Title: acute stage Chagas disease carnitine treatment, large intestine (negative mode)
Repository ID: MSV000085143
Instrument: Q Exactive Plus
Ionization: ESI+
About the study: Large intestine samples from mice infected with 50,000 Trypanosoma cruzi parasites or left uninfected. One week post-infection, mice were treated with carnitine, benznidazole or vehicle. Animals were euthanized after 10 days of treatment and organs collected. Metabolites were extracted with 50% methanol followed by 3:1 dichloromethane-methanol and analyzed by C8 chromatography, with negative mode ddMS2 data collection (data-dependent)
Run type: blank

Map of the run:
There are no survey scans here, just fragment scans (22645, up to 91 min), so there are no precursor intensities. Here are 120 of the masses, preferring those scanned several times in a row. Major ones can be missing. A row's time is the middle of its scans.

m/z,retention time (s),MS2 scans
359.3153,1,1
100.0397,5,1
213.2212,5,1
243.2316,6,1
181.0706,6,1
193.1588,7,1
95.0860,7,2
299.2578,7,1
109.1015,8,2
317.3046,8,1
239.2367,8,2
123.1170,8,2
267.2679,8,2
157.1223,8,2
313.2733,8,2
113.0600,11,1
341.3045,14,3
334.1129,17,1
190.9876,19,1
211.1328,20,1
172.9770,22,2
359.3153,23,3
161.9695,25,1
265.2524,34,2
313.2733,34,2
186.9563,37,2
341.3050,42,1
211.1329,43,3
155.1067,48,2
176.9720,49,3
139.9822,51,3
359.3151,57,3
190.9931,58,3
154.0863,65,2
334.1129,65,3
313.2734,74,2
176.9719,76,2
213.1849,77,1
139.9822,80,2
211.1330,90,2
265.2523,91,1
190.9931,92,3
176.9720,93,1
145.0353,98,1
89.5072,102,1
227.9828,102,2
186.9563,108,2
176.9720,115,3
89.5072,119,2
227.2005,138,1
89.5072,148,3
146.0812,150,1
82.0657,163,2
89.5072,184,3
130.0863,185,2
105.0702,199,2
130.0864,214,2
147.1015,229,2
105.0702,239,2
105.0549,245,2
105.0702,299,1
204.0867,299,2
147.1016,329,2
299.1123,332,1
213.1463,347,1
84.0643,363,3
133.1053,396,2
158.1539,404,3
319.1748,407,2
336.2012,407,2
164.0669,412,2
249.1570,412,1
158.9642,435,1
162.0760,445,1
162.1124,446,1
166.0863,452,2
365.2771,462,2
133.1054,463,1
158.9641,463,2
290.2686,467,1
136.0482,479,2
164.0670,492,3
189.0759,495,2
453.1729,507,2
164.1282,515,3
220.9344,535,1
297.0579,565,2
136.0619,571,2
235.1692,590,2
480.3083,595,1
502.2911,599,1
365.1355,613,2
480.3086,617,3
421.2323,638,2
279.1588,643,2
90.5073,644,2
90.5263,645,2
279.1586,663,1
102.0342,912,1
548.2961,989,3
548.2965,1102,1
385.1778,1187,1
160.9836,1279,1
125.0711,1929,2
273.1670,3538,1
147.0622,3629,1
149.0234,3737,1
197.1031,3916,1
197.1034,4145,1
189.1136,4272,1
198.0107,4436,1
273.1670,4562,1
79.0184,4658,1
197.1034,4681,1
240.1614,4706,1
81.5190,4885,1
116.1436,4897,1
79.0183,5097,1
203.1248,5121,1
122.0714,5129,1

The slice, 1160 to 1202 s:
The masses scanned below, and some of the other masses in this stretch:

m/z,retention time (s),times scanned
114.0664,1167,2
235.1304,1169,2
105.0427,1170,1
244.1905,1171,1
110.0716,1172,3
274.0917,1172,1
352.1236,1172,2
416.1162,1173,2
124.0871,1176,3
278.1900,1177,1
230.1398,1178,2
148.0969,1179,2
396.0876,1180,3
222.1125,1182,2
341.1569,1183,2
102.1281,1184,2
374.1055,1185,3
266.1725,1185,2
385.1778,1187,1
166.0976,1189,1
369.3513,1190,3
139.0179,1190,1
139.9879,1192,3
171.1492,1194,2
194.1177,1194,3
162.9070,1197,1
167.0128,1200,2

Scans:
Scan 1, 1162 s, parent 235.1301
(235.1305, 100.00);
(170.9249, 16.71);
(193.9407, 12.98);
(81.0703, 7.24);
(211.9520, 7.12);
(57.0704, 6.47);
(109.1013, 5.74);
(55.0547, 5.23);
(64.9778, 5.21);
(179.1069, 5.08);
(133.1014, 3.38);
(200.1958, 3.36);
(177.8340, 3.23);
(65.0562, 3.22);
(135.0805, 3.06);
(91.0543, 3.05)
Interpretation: Best ion formula, uncertain: C12H20NaO3+. This spectrum alone may not be enough to confirm it.

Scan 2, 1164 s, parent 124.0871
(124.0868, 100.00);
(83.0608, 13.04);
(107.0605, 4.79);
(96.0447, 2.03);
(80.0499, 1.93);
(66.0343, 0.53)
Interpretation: Composition C6H10N3+; not identified further. Possibly formed in the source.
Peaks: m/z 66.0343 C4H4N+ (loss of C2H6N2); m/z 80.0499 C5H6N+ (loss of CH4N2); m/z 83.0608 C4H7N2+ (loss of C2H3N); m/z 107.0605 C6H7N2+ (loss of NH3); m/z 124.0868 C6H10N3+ (precursor)

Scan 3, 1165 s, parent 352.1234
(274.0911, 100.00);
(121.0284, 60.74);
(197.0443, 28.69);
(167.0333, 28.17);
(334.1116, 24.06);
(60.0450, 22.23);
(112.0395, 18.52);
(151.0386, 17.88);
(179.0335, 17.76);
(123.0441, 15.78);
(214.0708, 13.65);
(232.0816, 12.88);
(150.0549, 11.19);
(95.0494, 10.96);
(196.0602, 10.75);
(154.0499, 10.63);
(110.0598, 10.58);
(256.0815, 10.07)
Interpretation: Likely formula C13H21NO10 ([M+H]+, ion C13H22NO10+).
Possible structures for C13H21NO10 [M+H]+ (probability): N-Acetyl-9-O-acetylneuraminic acid, CC(=O)NC1C(O)CC(O)(C(=O)O)OC1C(O)C(O)COC(C)=O 0.28; CC(=O)NC1C(OC(C)=O)CC(O)(C(=O)O)OC1C(O)C(O)CO 0.12; 7-O-Acetyl-N-acetylneuraminic acid, CC(=O)NC1C(O)CC(O)(C(=O)O)OC1C(OC(C)=O)C(O)CO 0.07; CC(=O)NC1C(O)CC(OC(C)=O)(C(=O)O)OC1C(O)C(O)CO 0.04; CC(=O)N(C(C)=O)C1C(O)CC(O)(C(=O)O)OC1C(O)C(O)CO 0.03; something else 0.46
Peaks: m/z 60.0450 C2H6NO+; m/z 95.0494 C6H7O+; m/z 110.0598 C6H8NO+; m/z 112.0395 C5H6NO2+; m/z 121.0284 C7H5O2+; m/z 123.0441 C7H7O2+; m/z 150.0549 C8H8NO2+; m/z 151.0386 C8H7O3+; m/z 154.0499 C7H8NO3+; m/z 167.0333 C8H7O4+; m/z 179.0335 C9H7O4+; m/z 214.0708 C9H12NO5+; m/z 232.0816 C9H14NO6+; m/z 256.0815 C11H14NO6+

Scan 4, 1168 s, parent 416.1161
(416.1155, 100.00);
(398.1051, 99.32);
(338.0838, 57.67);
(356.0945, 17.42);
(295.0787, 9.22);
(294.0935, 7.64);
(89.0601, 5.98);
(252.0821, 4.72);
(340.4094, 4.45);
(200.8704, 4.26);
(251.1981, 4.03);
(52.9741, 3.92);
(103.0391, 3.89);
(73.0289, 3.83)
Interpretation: Likely formula C15H23NO11 ([M+Na]+, ion C15H23NNaO11+).
Possible structures for C15H23NO11 [M+Na]+ (probability): CC(=O)NC1C(O)CC(O)(C(=O)O)OC1C(O)C(COC(C)=O)OC(C)=O 0.08; CC(=O)NC1C(O)CC(O)(C(=O)O)OC1C(OC(C)=O)C(O)COC(C)=O 0.08; something else 0.84
Peaks: m/z 89.0601 C4H9O2+; m/z 295.0787 C12H16NaO7+; m/z 338.0838 C13H17NNaO8+ (loss of C2H6O3); m/z 356.0945 C13H19NNaO9+ (loss of C2H4O2); m/z 398.1051 C15H21NNaO10+ (loss of H2O); m/z 416.1155 C15H23NNaO11+ (precursor)

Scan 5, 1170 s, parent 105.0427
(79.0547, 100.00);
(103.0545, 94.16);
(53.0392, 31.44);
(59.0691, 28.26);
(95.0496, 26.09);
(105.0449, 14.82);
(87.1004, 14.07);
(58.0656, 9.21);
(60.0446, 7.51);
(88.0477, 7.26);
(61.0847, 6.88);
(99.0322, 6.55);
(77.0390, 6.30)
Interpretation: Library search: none. No confident formula. Small ions: 60.0446 C2H6NO+.

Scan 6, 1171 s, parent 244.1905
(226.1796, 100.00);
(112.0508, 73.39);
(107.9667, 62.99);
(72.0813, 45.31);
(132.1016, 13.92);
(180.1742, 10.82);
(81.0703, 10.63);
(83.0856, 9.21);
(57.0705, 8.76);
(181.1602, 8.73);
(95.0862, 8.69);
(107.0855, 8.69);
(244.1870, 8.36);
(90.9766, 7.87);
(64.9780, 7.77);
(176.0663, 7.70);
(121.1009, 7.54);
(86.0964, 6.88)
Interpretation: Composition C13H26NO3+; not identified further.
Peaks: m/z 57.0705 C4H9+; m/z 72.0813 C4H10N+; m/z 81.0703 C6H9+; m/z 83.0856 C6H11+; m/z 86.0964 C5H12N+; m/z 95.0862 C7H11+; m/z 107.0855 C8H11+; m/z 121.1009 C9H13+; m/z 132.1016 C6H14NO2+; m/z 180.1742 C12H22N+ (loss of CH2O2 + H2O); m/z 226.1796 C13H24NO2+ (loss of H2O)

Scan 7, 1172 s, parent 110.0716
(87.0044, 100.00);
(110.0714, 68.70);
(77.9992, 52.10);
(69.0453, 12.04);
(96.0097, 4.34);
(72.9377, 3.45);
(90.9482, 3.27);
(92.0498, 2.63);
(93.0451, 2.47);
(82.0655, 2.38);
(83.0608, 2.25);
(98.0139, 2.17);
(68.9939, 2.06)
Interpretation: Likely formula C5H7N3 ([M+H]+, ion C5H8N3+). Much of the strong signal is not assigned to this ion.

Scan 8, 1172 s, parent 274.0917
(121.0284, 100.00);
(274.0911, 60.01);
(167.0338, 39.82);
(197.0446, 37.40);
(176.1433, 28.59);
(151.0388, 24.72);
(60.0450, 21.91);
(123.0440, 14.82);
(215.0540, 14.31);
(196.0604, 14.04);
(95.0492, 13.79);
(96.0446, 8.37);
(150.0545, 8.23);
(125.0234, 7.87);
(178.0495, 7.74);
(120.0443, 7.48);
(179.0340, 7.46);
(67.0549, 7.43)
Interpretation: Composition C11H16NO7+; not identified further. Likely class: Organooxygen compounds.
Peaks: m/z 60.0450 C2H6NO+; m/z 67.0549 C5H7+; m/z 95.0492 C6H7O+; m/z 96.0446 C5H6NO+; m/z 120.0443 C7H6NO+; m/z 121.0284 C7H5O2+; m/z 123.0440 C7H7O2+; m/z 125.0234 C6H5O3+; m/z 150.0545 C8H8NO2+; m/z 151.0388 C8H7O3+; m/z 167.0338 C8H7O4+; m/z 178.0495 C9H8NO3+; m/z 179.0340 C9H7O4+; m/z 196.0604 C9H10NO4+ (loss of C2H6O3); m/z 197.0446 C9H9O5+ (loss of C2H7NO2); m/z 274.0911 C11H16NO7+ (precursor)

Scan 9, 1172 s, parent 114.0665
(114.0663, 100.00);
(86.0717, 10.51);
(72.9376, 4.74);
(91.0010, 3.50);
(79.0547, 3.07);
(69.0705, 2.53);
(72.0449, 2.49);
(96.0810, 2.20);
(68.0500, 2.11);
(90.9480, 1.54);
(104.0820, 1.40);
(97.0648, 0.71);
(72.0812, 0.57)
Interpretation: Tentatively Creatinine, CN1CC(=O)NC1=N or a related isomer (C4H7N3O, [M+H]+).

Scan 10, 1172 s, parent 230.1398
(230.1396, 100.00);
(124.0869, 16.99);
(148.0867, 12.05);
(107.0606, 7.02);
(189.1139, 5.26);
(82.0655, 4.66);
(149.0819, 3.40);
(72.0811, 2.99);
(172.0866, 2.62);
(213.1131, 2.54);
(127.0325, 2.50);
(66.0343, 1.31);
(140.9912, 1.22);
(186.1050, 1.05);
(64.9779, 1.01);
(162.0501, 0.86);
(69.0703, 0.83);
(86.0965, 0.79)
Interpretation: Composition C12H16N5+; not identified further.
Peaks: m/z 66.0343 C4H4N+; m/z 69.0703 C5H9+; m/z 72.0811 C4H10N+; m/z 82.0655 C5H8N+; m/z 86.0965 C5H12N+; m/z 107.0606 C6H7N2+; m/z 124.0869 C6H10N3+; m/z 148.0867 C8H10N3+ (loss of C4H6N2); m/z 149.0819 C7H9N4+ (loss of C5H7N); m/z 172.0866 C10H10N3+ (loss of C2H6N2); m/z 189.1139 C10H13N4+ (loss of C2H3N); m/z 213.1131 C12H13N4+ (loss of NH3); m/z 230.1396 C12H16N5+ (precursor)

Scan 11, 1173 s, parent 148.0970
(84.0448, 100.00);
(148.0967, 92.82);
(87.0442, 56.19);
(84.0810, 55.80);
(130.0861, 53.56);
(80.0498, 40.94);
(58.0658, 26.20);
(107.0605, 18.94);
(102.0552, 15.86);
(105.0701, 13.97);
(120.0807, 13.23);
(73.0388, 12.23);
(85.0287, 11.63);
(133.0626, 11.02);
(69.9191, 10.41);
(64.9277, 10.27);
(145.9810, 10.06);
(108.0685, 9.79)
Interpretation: Composition C6H14NO3+; not identified further.
Peaks: m/z 58.0658 C3H8N+ (loss of C3H6O3); m/z 80.0498 C5H6N+; m/z 84.0448 C4H6NO+; m/z 84.0810 C5H10N+ (loss of CH2O2 + H2O); m/z 85.0287 C4H5O2+; m/z 87.0442 C4H7O2+ (loss of C2H7NO); m/z 102.0552 C4H8NO2+ (loss of C2H6O); m/z 130.0861 C6H12NO2+ (loss of H2O); m/z 148.0967 C6H14NO3+ (precursor)

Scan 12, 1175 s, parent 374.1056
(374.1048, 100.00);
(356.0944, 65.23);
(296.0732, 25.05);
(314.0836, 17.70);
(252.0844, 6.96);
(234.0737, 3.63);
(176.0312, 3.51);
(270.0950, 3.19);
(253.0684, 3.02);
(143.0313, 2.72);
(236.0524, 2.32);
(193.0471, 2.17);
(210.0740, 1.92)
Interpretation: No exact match. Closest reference: N-acetylneuraminate, CC(=O)NC1C(O)CC(O)(C(=O)O)OC1C(O)C(O)CO ([M+Na]+ 332.0952), shifted by +42.0106 (+C2H2O). So [M+Na]+ of C13H21NO10. Likely change: an acetyl group added. The link is tentative.
Peaks: m/z 143.0313 C4H8NaO4+; m/z 176.0312 C7H7NNaO3+; m/z 210.0740 C8H13NNaO4+; m/z 234.0737 C10H13NNaO4+; m/z 236.0524 C9H11NNaO5+; m/z 252.0844 C10H15NNaO5+; m/z 253.0684 C10H14NaO6+; m/z 270.0950 C10H17NNaO6+; m/z 296.0732 C11H15NNaO7+ (loss of C2H6O3); m/z 356.0944 C13H19NNaO9+ (loss of H2O); m/z 374.1048 C13H21NNaO10+ (precursor)

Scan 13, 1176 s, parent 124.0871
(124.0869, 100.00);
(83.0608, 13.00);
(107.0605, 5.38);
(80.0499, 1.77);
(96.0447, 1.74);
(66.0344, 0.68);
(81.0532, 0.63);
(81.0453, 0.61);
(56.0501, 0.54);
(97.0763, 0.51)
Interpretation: Composition C6H10N3+; not identified further. Possibly formed in the source.
Peaks: m/z 56.0501 C3H6N+ (loss of C3H4N2); m/z 66.0344 C4H4N+ (loss of C2H6N2); m/z 80.0499 C5H6N+ (loss of CH4N2); m/z 81.0453 C4H5N2+ (loss of C2H5N); m/z 83.0608 C4H7N2+ (loss of C2H3N); m/z 107.0605 C6H7N2+ (loss of NH3); m/z 124.0869 C6H10N3+ (precursor)

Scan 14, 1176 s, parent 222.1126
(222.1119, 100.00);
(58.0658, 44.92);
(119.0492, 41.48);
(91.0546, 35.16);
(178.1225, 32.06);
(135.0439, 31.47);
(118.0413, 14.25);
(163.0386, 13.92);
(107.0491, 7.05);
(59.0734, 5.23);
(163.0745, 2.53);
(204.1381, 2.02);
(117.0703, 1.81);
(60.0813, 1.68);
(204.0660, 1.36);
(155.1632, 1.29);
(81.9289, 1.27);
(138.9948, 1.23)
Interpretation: Composition C12H16NO3+; not identified further.
Peaks: m/z 58.0658 C3H8N+; m/z 91.0546 C7H7+; m/z 107.0491 C7H7O+; m/z 117.0703 C9H9+; m/z 118.0413 C8H6O+•; m/z 119.0492 C8H7O+; m/z 135.0439 C8H7O2+ (loss of C4H9NO); m/z 163.0386 C9H7O3+ (loss of C3H9N); m/z 163.0745 C10H11O2+ (loss of C2H5NO); m/z 178.1225 C11H16NO+ (loss of CO2); m/z 222.1119 C12H16NO3+ (precursor)

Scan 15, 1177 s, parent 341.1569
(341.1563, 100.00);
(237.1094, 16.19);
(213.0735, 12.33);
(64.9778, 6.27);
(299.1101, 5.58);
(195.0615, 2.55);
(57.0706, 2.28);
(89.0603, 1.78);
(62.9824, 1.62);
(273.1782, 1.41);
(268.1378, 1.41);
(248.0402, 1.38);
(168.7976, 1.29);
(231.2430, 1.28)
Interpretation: Likely formula C15H26O7 ([M+Na]+, ion C15H26NaO7+).
Possible structures for C15H26O7 [M+Na]+ (probability): CC(O)CC(=O)OC(C)CC(=O)OC(C)CC(=O)OC(C)C (in silico) 0.08; tripropyl 2-hydroxypropane-1,2,3-tricarboxylate, CCCOC(=O)CC(O)(CC(=O)OCCC)C(=O)OCCC 0.03; something else 0.89
Peaks: m/z 57.0706 C4H9+; m/z 89.0603 C4H9O2+; m/z 213.0735 C8H14NaO5+; m/z 237.1094 C11H18NaO4+; m/z 299.1101 C12H20NaO7+ (loss of C3H6); m/z 341.1563 C15H26NaO7+ (precursor)

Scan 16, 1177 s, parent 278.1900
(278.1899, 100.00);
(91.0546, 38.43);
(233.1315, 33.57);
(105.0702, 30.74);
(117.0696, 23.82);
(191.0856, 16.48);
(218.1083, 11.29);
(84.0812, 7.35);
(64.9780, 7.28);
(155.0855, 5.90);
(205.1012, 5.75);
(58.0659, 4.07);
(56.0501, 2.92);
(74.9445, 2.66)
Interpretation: Composition C20H24N+; not identified further.
Peaks: m/z 56.0501 C3H6N+; m/z 58.0659 C3H8N+; m/z 84.0812 C5H10N+; m/z 91.0546 C7H7+; m/z 105.0702 C8H9+; m/z 117.0696 C9H9+; m/z 155.0855 C12H11+; m/z 191.0856 C15H11+ (loss of C5H13N); m/z 205.1012 C16H13+ (loss of C4H11N); m/z 218.1083 C17H14+•; m/z 233.1315 C18H17+ (loss of C2H7N); m/z 278.1899 C20H24N+ (precursor)

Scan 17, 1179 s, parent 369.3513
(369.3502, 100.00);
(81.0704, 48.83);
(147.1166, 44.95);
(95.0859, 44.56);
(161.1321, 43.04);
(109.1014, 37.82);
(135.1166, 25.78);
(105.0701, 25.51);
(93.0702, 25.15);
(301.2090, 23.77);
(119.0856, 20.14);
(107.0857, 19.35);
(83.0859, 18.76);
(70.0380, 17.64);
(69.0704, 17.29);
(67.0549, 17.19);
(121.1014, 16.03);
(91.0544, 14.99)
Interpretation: Composition C27H45+; not identified further.
Possible structures (probability): Cholestan-3-One, CC(C)CCCC(C)C1CCC2C3CCC4CC(=O)CCC4(C)C3CCC12C as [M+H-H2O]+ 0.18; 5-beta-cholestan-3-beta,6-beta-diol, CC(C)CCCC(C)C1CCC2C3CC(O)C4CC(O)CCC4(C)C3CCC12C as [M+H-2H2O]+ 0.07; 5beta-cholestane-3alpha,7alpha-diol, CC(C)CCCC(C)C1CCC2C3C(O)CC4CC(O)CCC4(C)C3CCC12C as [M+H-2H2O]+ 0.06; 5alpha-Hydroxycholesterol, CC(C)CCCC(C)C1CCC2C3CCC4(O)CC(O)CCC4(C)C3CCC12C as [M+H-2H2O]+ 0.06; CC(C)CCCC(C)C1CCC2C3CCC4CC(O)CC(O)C4(C)C3CCC12C as [M+H-2H2O]+ 0.05; something else 0.58
Peaks: m/z 67.0549 C5H7+; m/z 69.0704 C5H9+; m/z 81.0704 C6H9+; m/z 83.0859 C6H11+; m/z 91.0544 C7H7+; m/z 93.0702 C7H9+; m/z 95.0859 C7H11+; m/z 105.0701 C8H9+; m/z 107.0857 C8H11+; m/z 109.1014 C8H13+; m/z 119.0856 C9H11+; m/z 121.1014 C9H13+; m/z 135.1166 C10H15+; m/z 147.1166 C11H15+; m/z 161.1321 C12H17+; m/z 369.3502 C27H45+ (precursor)

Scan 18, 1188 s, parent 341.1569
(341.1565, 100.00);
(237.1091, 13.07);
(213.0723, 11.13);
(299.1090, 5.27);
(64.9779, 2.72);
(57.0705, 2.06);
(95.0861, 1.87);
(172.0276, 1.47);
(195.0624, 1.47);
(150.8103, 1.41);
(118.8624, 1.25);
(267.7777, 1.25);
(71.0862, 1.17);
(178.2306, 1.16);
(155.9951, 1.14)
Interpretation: Likely formula C15H26O7 ([M+Na]+, ion C15H26NaO7+).

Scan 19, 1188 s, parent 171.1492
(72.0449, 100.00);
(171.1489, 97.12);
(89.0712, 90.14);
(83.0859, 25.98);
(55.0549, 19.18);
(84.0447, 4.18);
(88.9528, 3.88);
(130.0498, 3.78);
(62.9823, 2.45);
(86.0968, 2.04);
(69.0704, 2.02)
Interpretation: Likely formula C9H18N2O ([M+H]+, ion C9H19N2O+).
Possible structures for C9H18N2O [M+H]+ (probability): 3-Cyclohexyl-1,1-dimethylurea, CN(C)C(=O)NC1CCCCC1 0.35; something else 0.65
Peaks: m/z 55.0549 C4H7+; m/z 72.0449 C3H6NO+ (loss of C6H13N); m/z 83.0859 C6H11+ (loss of C3H8N2O); m/z 84.0447 C4H6NO+ (loss of C5H13N); m/z 89.0712 C3H9N2O+ (loss of C6H10); m/z 171.1489 C9H19N2O+ (precursor)

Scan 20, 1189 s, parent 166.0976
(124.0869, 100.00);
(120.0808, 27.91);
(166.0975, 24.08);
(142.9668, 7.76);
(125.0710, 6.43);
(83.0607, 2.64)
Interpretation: Likely formula C8H11N3O ([M+H]+, ion C8H12N3O+). Likely class: Organonitrogen compounds.
Peaks: m/z 124.0869 C6H10N3+ (loss of C2H2O); m/z 125.0710 C6H9N2O+ (loss of C2H3N); m/z 166.0975 C8H12N3O+ (precursor)

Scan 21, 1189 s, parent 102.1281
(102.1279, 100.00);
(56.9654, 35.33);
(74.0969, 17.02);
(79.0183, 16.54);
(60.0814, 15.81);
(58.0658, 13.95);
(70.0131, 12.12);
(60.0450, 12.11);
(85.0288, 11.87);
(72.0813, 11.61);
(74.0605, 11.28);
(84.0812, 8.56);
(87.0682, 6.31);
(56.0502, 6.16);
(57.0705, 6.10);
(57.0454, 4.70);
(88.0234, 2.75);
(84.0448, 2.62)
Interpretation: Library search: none. No confident formula. Neutral losses: C2H4 to 74.0969, C3H6 to 60.0814, C2H7N to 57.0705. Small ions: 74.0969 C4H12N+, 72.0813 C4H10N+.

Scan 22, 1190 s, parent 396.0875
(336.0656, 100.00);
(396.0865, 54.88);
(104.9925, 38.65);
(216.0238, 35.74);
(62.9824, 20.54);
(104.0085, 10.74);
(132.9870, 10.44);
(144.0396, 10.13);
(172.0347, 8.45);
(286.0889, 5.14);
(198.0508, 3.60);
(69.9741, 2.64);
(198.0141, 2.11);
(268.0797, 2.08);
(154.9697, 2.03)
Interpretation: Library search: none. No confident formula. Neutral losses: C2H4O2 to 336.0656, C6H12O6 to 216.0238.

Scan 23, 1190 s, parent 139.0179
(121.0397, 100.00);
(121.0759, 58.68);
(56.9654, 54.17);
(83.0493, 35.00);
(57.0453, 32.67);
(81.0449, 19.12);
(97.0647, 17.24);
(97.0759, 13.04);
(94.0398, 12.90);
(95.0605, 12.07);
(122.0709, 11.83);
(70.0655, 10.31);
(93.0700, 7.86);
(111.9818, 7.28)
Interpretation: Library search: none. No confident formula. Small ions: 94.0398 C4H4N3+.

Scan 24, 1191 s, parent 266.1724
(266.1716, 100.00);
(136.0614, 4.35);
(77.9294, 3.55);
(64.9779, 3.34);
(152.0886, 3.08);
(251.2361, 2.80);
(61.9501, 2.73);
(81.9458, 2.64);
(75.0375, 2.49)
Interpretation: Composition C13H25NNaO3+; not identified further. This ion alone may not settle the call.

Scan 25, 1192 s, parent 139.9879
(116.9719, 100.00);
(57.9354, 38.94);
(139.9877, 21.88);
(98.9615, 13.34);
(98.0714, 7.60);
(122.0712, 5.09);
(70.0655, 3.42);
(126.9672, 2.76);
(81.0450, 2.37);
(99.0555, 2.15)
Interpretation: Likely inorganic or metal-containing ion.

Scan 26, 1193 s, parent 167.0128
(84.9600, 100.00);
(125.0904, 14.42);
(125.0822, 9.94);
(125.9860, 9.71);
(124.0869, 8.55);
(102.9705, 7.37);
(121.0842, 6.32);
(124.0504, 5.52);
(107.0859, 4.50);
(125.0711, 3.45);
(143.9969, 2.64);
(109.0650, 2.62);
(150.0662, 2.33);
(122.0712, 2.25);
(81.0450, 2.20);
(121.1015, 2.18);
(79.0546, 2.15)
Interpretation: Likely inorganic or metal-containing ion.

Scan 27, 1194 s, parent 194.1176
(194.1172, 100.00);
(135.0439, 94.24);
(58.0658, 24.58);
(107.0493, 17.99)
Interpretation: Tentatively (4-carboxyphenyl)methyl-trimethylazanium, C[N+](C)(C)Cc1ccc(C(=O)O)cc1 (C11H16NO2, [M]+).
Possible structures for C11H16NO2 [M]+ (probability): (4-carboxyphenyl)methyl-trimethylazanium, C[N+](C)(C)Cc1ccc(C(=O)O)cc1 0.58; (3-carboxyphenyl)methyl-trimethylazanium, C[N+](C)(C)Cc1cccc(C(=O)O)c1 0.06; something else 0.36
Peaks: m/z 58.0658 C3H8N+; m/z 107.0493 C7H7O+ (loss of C4H9NO); m/z 135.0439 C8H7O2+ (loss of C3H9N); m/z 194.1172 C11H16NO2+ (precursor)

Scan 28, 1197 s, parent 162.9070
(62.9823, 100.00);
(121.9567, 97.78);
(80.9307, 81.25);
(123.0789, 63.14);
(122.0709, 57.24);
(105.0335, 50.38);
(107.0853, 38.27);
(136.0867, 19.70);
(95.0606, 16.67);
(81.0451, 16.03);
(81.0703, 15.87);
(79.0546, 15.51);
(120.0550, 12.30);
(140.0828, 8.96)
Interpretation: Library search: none. No confident formula.

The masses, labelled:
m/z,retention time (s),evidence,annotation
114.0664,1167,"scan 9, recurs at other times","tentatively Creatinine or an isomer, C4H7N3O [M+H]+ (perhaps background, or a peak's tail)"
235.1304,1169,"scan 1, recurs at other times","tentatively C12H20NaO3+ (perhaps background, or a peak's tail)"
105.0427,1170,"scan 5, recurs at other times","unknown (perhaps background, or a peak's tail)"
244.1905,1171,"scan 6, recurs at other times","C13H26NO3+ (perhaps background, or a peak's tail)"
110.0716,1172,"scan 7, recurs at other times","probably C5H7N3 [M+H]+ (the spectrum may be mixed) (perhaps background, or a peak's tail)"
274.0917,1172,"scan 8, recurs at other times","C11H16NO7+ (perhaps background, or a peak's tail)"
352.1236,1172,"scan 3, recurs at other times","probably C13H21NO10 [M+H]+ (perhaps background, or a peak's tail)"
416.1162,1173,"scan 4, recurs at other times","probably C15H23NO11 [M+Na]+ (perhaps background, or a peak's tail)"
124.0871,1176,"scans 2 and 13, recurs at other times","C6H10N3+ (perhaps background, or a peak's tail)"
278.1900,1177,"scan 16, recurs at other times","C20H24N+ (perhaps background, or a peak's tail)"
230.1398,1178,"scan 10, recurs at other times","C12H16N5+ (perhaps background, or a peak's tail)"
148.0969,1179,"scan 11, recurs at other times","C6H14NO3+ (perhaps background, or a peak's tail)"
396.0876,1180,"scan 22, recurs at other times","unknown (perhaps background, or a peak's tail)"
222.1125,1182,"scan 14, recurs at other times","C12H16NO3+ (perhaps background, or a peak's tail)"
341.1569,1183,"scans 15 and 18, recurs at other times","probably C15H26O7 [M+Na]+ (perhaps background, or a peak's tail)"
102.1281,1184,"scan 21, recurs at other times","unknown (perhaps background, or a peak's tail)"
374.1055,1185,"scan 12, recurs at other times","probably C13H21NO10 [M+Na]+ (perhaps background, or a peak's tail)"
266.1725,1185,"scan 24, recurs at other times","probably C13H25NNaO3+ (perhaps background, or a peak's tail)"
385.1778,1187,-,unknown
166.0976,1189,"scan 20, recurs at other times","probably C8H11N3O [M+H]+ (perhaps background, or a peak's tail)"
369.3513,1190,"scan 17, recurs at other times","C27H45+ (perhaps background, or a peak's tail)"
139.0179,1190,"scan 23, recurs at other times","unknown (perhaps background, or a peak's tail)"
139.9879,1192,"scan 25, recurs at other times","probably an inorganic or metal-containing ion (perhaps background, or a peak's tail)"
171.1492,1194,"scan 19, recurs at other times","probably C9H18N2O [M+H]+ (perhaps background, or a peak's tail)"
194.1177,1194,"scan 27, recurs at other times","tentatively (4-carboxyphenyl)methyl-trimethylazanium, C11H16NO2 [M]+, usually a lab contaminant (perhaps background, or a peak's tail)"
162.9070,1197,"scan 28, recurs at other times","unknown (perhaps background, or a peak's tail)"
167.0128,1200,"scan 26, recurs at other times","probably an inorganic or metal-containing ion (perhaps background, or a peak's tail)"